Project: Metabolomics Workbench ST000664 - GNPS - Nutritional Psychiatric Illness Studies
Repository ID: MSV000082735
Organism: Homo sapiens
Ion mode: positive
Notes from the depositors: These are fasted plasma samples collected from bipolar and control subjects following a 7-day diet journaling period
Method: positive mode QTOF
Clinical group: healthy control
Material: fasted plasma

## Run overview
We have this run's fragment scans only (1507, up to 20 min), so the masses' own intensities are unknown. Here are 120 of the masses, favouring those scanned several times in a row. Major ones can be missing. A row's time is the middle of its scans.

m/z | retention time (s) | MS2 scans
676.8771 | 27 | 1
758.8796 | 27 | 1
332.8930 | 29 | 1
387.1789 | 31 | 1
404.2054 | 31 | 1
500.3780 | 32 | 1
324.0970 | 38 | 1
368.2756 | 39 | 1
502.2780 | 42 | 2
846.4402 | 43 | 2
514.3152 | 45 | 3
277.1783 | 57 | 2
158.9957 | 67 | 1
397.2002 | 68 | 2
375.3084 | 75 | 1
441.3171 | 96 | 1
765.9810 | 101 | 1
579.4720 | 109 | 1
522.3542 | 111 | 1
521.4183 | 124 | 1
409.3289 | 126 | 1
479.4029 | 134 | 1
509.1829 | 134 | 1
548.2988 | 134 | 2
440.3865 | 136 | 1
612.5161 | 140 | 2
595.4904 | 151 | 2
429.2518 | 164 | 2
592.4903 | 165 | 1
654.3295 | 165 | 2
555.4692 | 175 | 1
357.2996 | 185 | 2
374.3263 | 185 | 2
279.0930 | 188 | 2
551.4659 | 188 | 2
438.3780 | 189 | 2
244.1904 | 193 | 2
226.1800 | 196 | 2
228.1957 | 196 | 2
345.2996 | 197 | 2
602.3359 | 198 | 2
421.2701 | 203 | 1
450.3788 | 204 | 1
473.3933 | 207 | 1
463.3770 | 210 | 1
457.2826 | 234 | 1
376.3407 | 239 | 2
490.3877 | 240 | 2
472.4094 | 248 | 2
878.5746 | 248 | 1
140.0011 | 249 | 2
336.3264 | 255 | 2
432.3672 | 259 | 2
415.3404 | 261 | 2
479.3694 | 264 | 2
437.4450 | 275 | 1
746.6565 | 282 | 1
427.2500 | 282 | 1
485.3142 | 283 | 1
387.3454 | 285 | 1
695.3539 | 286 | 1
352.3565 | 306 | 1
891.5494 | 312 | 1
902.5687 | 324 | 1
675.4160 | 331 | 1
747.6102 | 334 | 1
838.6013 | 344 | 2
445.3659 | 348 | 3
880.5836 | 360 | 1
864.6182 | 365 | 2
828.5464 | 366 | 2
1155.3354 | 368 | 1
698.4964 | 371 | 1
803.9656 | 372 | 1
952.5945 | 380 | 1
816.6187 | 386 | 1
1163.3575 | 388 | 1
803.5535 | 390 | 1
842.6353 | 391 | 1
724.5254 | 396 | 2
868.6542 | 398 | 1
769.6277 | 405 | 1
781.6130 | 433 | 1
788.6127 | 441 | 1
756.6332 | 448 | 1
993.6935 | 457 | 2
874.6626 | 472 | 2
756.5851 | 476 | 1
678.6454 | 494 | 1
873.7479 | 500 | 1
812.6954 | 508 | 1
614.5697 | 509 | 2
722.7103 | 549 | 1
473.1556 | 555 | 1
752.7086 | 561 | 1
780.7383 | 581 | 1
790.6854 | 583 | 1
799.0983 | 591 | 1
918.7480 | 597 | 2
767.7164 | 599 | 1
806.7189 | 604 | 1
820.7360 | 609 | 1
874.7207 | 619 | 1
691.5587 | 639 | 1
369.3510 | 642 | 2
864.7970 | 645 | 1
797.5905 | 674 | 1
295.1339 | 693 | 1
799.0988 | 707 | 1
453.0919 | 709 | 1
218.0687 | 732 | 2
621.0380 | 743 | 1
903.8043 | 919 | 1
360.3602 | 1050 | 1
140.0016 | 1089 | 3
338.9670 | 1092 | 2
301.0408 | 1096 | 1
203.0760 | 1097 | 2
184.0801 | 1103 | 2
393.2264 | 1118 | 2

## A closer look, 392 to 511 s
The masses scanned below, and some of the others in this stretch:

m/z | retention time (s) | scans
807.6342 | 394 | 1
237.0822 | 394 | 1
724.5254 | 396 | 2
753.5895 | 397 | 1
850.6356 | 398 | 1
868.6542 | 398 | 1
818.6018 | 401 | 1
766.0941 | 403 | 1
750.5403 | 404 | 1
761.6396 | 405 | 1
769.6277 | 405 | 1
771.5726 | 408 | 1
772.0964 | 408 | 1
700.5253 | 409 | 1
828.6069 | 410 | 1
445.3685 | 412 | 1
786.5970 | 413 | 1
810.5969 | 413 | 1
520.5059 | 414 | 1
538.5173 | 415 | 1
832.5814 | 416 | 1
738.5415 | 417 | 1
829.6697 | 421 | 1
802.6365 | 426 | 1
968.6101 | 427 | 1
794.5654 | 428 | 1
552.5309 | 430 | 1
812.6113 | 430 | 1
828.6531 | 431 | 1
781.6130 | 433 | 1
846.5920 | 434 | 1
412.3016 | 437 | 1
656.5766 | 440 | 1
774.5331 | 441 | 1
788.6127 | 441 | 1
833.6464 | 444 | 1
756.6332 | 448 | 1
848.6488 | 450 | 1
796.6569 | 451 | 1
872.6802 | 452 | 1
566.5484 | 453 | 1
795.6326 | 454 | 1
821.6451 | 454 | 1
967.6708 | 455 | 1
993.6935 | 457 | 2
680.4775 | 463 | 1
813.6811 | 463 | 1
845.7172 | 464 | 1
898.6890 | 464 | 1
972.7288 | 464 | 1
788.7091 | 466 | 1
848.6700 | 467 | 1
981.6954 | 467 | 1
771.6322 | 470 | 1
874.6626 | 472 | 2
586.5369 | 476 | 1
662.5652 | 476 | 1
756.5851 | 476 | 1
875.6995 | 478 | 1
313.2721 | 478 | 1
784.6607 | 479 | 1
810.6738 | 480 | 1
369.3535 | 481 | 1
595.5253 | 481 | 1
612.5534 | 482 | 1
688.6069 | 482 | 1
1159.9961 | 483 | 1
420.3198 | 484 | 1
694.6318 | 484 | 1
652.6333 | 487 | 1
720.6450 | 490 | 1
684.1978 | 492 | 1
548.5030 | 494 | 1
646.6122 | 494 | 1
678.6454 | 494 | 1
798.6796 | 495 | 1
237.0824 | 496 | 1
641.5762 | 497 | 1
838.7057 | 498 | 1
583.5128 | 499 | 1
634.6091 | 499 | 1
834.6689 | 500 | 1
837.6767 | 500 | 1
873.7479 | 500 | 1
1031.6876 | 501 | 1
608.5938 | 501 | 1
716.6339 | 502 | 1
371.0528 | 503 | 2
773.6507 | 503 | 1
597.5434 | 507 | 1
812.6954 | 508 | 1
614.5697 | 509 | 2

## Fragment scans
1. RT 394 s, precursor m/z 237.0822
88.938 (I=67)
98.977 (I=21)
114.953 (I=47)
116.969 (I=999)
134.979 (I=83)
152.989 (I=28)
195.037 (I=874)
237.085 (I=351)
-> Likely inorganic or metal-containing ion.

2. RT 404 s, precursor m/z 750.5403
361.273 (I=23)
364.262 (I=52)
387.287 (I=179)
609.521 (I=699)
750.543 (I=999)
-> Losses from the precursor: C2H8NO4P to 609.521. Ion formula C43H77NO7P+; adduct and structure open.

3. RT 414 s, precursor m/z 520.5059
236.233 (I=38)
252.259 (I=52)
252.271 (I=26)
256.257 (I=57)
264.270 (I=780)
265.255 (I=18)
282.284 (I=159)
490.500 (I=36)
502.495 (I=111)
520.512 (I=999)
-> Ion formula C34H66NO2+; adduct and structure open. Likely class: Sphingolipids.

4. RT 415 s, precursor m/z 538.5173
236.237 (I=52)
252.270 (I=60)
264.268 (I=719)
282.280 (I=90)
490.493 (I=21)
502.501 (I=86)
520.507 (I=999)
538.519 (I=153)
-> Cer 18:1;O2/16:0, C34H67NO3, [M+H]+; ceramide by its class-specific fragments.

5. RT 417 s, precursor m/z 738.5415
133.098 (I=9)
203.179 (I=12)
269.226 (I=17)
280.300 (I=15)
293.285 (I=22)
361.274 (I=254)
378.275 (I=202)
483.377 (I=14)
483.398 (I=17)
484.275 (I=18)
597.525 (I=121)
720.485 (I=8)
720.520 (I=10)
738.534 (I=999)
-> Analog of PE O-36:5; mass difference +14.0157, +CH2. So [M+H]+ of C42H76NO7P. The formula is firmer than the structure.

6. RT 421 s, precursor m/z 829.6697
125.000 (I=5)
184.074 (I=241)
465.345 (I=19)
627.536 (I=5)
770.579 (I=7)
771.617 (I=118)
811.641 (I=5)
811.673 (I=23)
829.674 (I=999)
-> Ion C47H94N2O7P+, likely [M+H]+ of C47H93N2O7P; structure open.

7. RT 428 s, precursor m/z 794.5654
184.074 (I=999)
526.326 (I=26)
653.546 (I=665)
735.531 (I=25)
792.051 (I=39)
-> Ion formula C45H81NO8P+; adduct and structure open. Likely class: Glycerophospholipids.

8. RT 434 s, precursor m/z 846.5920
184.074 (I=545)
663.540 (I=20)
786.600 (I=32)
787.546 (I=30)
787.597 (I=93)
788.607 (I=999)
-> Precursor ion composition C49H85NO8P+; no structure assigned.

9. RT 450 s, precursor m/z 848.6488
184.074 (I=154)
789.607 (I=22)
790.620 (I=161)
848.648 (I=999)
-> Likely the lipid PC O-42:6 (C50H90NO7P, [M+H]+). Another ion of the same compound would help confirm this.

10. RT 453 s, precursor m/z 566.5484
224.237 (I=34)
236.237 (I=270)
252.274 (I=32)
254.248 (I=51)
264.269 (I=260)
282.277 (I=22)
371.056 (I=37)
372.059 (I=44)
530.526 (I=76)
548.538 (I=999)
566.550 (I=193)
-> Ion C36H72NO3+, likely [M+H]+ of C36H71NO3; structure open. Likely class: Sphingolipids.

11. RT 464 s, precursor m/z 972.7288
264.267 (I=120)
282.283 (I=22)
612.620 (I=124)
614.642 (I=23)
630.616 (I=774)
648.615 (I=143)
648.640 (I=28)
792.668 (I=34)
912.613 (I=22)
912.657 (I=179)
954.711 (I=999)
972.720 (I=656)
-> Formula C54H101NO13 ([M+H]+), rings plus double bonds: 5. No structure assigned.

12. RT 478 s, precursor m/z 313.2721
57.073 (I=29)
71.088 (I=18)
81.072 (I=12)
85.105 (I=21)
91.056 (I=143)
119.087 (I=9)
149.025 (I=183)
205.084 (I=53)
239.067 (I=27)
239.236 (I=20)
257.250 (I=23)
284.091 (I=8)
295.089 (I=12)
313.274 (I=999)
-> Ion formula C19H37O3+; adduct and structure open. May be an in-source fragment.

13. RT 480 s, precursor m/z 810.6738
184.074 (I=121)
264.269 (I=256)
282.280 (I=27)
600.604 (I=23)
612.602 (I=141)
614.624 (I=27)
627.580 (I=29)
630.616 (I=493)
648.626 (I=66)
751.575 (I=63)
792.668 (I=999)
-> Losses from the precursor: H2O to 792.668, C6H12O6 to 630.616. A weak lead: HexCer 42:2;O2, C48H91NO8, [M+H]+.

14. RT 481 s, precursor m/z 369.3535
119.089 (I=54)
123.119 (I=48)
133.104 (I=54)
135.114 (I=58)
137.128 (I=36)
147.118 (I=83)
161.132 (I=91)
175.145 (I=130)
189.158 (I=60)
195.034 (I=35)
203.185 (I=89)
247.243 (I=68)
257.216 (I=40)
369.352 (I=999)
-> Low-mass fragments fit 147.118 C11H15+.

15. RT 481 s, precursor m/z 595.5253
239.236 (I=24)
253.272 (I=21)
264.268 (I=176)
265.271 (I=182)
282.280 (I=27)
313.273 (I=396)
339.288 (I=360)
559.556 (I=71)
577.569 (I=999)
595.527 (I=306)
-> Ion formula probably C37H71O5+. Some main peaks are unassigned, so the spectrum may be mixed.

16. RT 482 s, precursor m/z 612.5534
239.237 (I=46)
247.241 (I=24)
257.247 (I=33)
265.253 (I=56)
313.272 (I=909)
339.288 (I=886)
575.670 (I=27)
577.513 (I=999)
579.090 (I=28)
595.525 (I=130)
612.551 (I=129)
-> Ion formula C37H74NO5+; adduct and structure open. Likely class: Glycerolipids.

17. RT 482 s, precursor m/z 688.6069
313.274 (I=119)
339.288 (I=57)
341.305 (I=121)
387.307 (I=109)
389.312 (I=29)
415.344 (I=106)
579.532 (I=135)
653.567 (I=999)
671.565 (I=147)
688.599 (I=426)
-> Ion C40H82NO7+, likely [M+NH4]+ of C40H78O7; structure open. Likely class: Glycerolipids.
Ranked candidates for C40H78O7 [M+NH4]+:
  CCCCCCCCCCCCCCCCCC(=O)OCC(COC(=O)CCCCCCCCCCCCCCC)OCC(O)CO: 0.11
  CCCCCCCCCCCCCCCCCC(=O)OCC(CO)OC(CO)COC(=O)CCCCCCCCCCCCCCC: 0.03
  none of these: 0.86

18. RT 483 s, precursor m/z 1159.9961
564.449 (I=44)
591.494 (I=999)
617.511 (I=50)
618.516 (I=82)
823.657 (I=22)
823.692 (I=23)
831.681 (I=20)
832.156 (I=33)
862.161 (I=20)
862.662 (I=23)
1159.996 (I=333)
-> Ion formula C70H136NaO10+; adduct and structure open. Another ion of the same compound would help confirm this. Some main peaks are unassigned, so the spectrum may be mixed.

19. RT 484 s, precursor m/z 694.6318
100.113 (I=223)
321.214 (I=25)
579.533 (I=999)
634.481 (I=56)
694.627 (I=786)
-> Low-mass fragments fit 100.113 C6H14N+. Tentative formulas, best first: C43H84NO5+ 0.77.

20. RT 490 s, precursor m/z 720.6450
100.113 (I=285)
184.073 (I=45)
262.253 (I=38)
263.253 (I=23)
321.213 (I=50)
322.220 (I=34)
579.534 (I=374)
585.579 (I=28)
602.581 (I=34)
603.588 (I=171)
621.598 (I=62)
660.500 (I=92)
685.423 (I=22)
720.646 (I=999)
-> Ion formula probably C45H86NO5+.
Ranked candidates for C45H85NO5 [M+H]+:
  CCCCCCCCC=CCCCCCCCC(=O)OCC(COCCN(CC)CC)OC(=O)CCCCCCCC=CCCCCCCCC: 0.25
  none of these: 0.75

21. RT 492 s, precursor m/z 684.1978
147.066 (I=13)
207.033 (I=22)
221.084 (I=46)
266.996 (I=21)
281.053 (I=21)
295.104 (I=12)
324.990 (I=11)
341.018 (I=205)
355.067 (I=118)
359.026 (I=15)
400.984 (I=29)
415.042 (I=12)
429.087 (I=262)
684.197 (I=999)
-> Likely siloxane background ion.

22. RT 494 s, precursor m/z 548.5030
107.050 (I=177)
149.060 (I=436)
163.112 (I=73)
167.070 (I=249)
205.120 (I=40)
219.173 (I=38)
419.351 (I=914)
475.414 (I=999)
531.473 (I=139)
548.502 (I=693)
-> Likely Irganox 1076, CCCCCCCCCCCCCCCCCCOC(=O)CCc1cc(C(C)(C)C)c(O)c(C(C)(C)C)c1 or a close isomer (C35H62O3, [M+NH4]+). Likely class: Fatty Acyls.

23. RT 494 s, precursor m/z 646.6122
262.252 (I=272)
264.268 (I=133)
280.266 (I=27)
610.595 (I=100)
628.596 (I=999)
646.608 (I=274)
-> Losses from the precursor: 2 H2O to 610.595. Ion formula C42H80NO3+; adduct and structure open.

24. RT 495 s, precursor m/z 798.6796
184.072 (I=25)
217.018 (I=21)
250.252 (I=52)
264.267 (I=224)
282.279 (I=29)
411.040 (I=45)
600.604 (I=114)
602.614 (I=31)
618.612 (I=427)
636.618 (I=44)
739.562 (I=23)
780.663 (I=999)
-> Ion formula C47H92NO8+; adduct and structure open.

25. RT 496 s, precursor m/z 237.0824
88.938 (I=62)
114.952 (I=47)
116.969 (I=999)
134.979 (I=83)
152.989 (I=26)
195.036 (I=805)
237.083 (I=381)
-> Likely inorganic or metal-containing ion.

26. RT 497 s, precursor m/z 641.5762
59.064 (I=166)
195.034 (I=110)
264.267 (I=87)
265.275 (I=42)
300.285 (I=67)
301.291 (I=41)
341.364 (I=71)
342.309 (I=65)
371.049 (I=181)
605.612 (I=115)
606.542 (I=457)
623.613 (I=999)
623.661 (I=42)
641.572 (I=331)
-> Losses from the precursor: H2O + NH3 to 606.542. Ion formula probably C38H77N2O5+.

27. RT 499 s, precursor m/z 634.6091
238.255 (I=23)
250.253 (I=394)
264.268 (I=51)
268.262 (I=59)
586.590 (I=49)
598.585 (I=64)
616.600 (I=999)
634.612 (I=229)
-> Losses from the precursor: H2O to 616.600. Ion C41H80NO3+, likely [M+H]+ of C41H79NO3; structure open. Likely class: Sphingolipids.

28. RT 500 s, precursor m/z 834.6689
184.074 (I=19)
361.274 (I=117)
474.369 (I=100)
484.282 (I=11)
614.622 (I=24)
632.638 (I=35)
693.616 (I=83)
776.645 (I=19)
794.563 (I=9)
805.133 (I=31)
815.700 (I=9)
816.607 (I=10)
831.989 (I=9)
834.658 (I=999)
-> A weak lead: HexCer 42:1;O2, C48H93NO8, [M+Na]+. Another ion of the same compound would help confirm this.

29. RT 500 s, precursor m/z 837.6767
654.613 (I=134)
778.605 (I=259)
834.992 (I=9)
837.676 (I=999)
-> Losses from the precursor: C3H9N to 778.605. Likely the lipid SM 42:1;O2 (C47H95N2O6P, [M+Na]+).

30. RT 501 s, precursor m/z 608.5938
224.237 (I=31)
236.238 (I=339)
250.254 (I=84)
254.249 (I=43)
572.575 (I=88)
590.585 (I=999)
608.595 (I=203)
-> Losses from the precursor: H2O to 590.585. A weak lead: Cer 39:1;O2, C39H77NO3, [M+H]+.

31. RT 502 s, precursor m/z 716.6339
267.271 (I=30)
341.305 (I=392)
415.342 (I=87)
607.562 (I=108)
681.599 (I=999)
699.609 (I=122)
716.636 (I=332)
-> Losses from the precursor: NH3 to 699.609, H2O + NH3 to 681.599. Ion C42H86NO7+, likely [M+NH4]+ of C42H82O7; structure open. Likely class: Glycerolipids.
Ranked candidates for C42H82O7 [M+NH4]+:
  CCCCCCCCCCCCCCCCCC(=O)OCC(O)COCC(O)COC(=O)CCCCCCCCCCCCCCCCC: 0.12
  CCCCCCCCCCCCCCCCCC(=O)OCC(COCC(O)CO)OC(=O)CCCCCCCCCCCCCCCCC: 0.07
  CCCCCCCCCCCCCCCCCC(=O)OC(CO)COCC(CO)OC(=O)CCCCCCCCCCCCCCCCC: 0.06
  CCCCCCCCCCCCCCCCCC(=O)OCC(O)COCC(CO)OC(=O)CCCCCCCCCCCCCCCCC: 0.04
  CCCCCCCCCCCCCCCCCC(=O)OCC(COC(=O)CCCCCCCCCCCCCCCCC)OCC(O)CO (in silico): 0.03
  none of these: 0.68

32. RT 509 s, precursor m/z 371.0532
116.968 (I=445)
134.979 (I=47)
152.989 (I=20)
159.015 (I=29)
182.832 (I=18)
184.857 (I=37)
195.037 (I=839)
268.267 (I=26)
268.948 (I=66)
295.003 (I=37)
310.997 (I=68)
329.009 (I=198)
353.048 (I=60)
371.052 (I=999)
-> Likely metal adduct ion.

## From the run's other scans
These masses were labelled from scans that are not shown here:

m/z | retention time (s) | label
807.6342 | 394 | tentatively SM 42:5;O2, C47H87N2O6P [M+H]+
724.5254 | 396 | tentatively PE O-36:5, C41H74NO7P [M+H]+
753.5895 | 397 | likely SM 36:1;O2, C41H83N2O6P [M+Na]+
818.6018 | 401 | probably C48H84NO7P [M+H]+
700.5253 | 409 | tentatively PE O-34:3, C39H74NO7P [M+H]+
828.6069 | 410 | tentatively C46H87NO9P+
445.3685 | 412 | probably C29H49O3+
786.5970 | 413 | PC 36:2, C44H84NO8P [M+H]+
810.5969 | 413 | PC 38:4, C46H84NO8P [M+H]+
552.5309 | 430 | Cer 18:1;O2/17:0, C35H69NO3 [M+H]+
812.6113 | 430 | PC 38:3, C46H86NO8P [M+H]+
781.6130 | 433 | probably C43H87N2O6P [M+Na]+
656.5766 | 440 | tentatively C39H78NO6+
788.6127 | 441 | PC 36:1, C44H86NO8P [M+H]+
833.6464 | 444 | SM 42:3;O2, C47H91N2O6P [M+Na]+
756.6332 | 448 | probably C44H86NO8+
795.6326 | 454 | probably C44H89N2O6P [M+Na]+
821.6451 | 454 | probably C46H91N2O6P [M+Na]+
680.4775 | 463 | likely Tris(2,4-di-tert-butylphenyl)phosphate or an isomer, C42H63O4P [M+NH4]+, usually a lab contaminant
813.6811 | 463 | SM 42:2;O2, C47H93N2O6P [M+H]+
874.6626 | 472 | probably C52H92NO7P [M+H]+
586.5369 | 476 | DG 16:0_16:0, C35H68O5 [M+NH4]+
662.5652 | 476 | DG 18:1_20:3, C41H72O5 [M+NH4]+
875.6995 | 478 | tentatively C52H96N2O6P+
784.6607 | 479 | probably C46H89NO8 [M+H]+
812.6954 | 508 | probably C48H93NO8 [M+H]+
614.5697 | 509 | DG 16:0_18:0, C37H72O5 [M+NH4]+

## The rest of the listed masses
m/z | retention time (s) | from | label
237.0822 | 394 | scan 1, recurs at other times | probably an inorganic or metal-containing ion (perhaps background, or a peak's tail)
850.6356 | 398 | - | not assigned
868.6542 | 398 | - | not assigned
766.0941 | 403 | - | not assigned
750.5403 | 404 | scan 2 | probably C43H77NO7P+
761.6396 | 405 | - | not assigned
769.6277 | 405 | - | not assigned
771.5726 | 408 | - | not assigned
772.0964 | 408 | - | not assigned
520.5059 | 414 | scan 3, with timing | probably [M+H-H2O]+ of the molecule that gives 538.5173 (Cer 18:1;O2/16:0)
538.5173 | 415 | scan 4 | Cer 18:1;O2/16:0, C34H67NO3 [M+H]+
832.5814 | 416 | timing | probably [M+Na]+ of the molecule that gives 810.5969 (PC 38:4)
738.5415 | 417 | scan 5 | probably C42H76NO7P [M+H]+
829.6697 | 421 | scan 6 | probably C47H93N2O7P [M+H]+
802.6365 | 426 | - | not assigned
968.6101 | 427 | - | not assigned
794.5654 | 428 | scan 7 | C45H81NO8P+
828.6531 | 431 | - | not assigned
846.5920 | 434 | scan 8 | C49H85NO8P+
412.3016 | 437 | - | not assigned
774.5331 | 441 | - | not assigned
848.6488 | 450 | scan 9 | likely PC O-42:6, C50H90NO7P [M+H]+
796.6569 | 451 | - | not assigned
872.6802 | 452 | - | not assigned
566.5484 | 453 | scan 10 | probably C36H71NO3 [M+H]+
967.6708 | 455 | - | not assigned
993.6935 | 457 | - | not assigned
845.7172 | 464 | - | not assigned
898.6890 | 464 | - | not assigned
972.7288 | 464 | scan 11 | probably C54H101NO13 [M+H]+
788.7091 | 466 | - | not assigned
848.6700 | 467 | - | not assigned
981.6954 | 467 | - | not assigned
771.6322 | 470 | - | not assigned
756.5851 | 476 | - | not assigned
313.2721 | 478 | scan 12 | probably C19H37O3+
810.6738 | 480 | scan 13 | tentatively HexCer 42:2;O2, C48H91NO8 [M+H]+
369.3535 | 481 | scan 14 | not assigned
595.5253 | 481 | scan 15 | tentatively C37H71O5+ (the spectrum may be mixed)
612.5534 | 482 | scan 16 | C37H74NO5+
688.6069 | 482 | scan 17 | probably C40H78O7 [M+NH4]+
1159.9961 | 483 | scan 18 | probably C70H136NaO10+ (the spectrum may be mixed)
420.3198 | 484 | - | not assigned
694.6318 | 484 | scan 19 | not assigned
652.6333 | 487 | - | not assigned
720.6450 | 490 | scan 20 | tentatively C45H86NO5+
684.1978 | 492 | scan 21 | probably a siloxane background ion
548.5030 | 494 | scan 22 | likely Irganox 1076 or an isomer, C35H62O3 [M+NH4]+, usually a lab contaminant
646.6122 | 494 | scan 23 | probably C42H80NO3+
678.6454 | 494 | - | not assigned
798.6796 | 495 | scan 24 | probably C47H92NO8+
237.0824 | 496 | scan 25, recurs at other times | probably an inorganic or metal-containing ion (perhaps background, or a peak's tail)
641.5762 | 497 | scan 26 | tentatively C38H77N2O5+
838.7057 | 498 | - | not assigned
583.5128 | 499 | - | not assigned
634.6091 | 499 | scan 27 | probably C41H79NO3 [M+H]+
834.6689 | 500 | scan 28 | tentatively HexCer 42:1;O2, C48H93NO8 [M+Na]+
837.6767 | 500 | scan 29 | likely SM 42:1;O2, C47H95N2O6P [M+Na]+
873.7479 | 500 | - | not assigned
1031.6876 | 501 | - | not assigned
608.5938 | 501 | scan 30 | tentatively Cer 39:1;O2, C39H77NO3 [M+H]+
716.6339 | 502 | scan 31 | probably C42H82O7 [M+NH4]+
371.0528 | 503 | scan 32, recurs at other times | probably a metal adduct ion (perhaps background, or a peak's tail)
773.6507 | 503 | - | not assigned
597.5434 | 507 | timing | probably [M+H]+ of the molecule that gives 614.5697 (DG 16:0_18:0)

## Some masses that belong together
- At 413 s, 2 masses probably come from one molecule, PC 38:4 (C46H84NO8P): 810.5969 [M+H]+ and 832.5814 [M+Na]+.
- At 415 s, 2 masses probably come from one molecule, Cer 18:1;O2/16:0 (C34H67NO3): 538.5173 [M+H]+ and 520.5059 [M+H-H2O]+.
- At 509 s, 2 masses probably come from one molecule, DG 16:0_18:0 (C37H72O5): 614.5697 [M+NH4]+ and 597.5434 [M+H]+.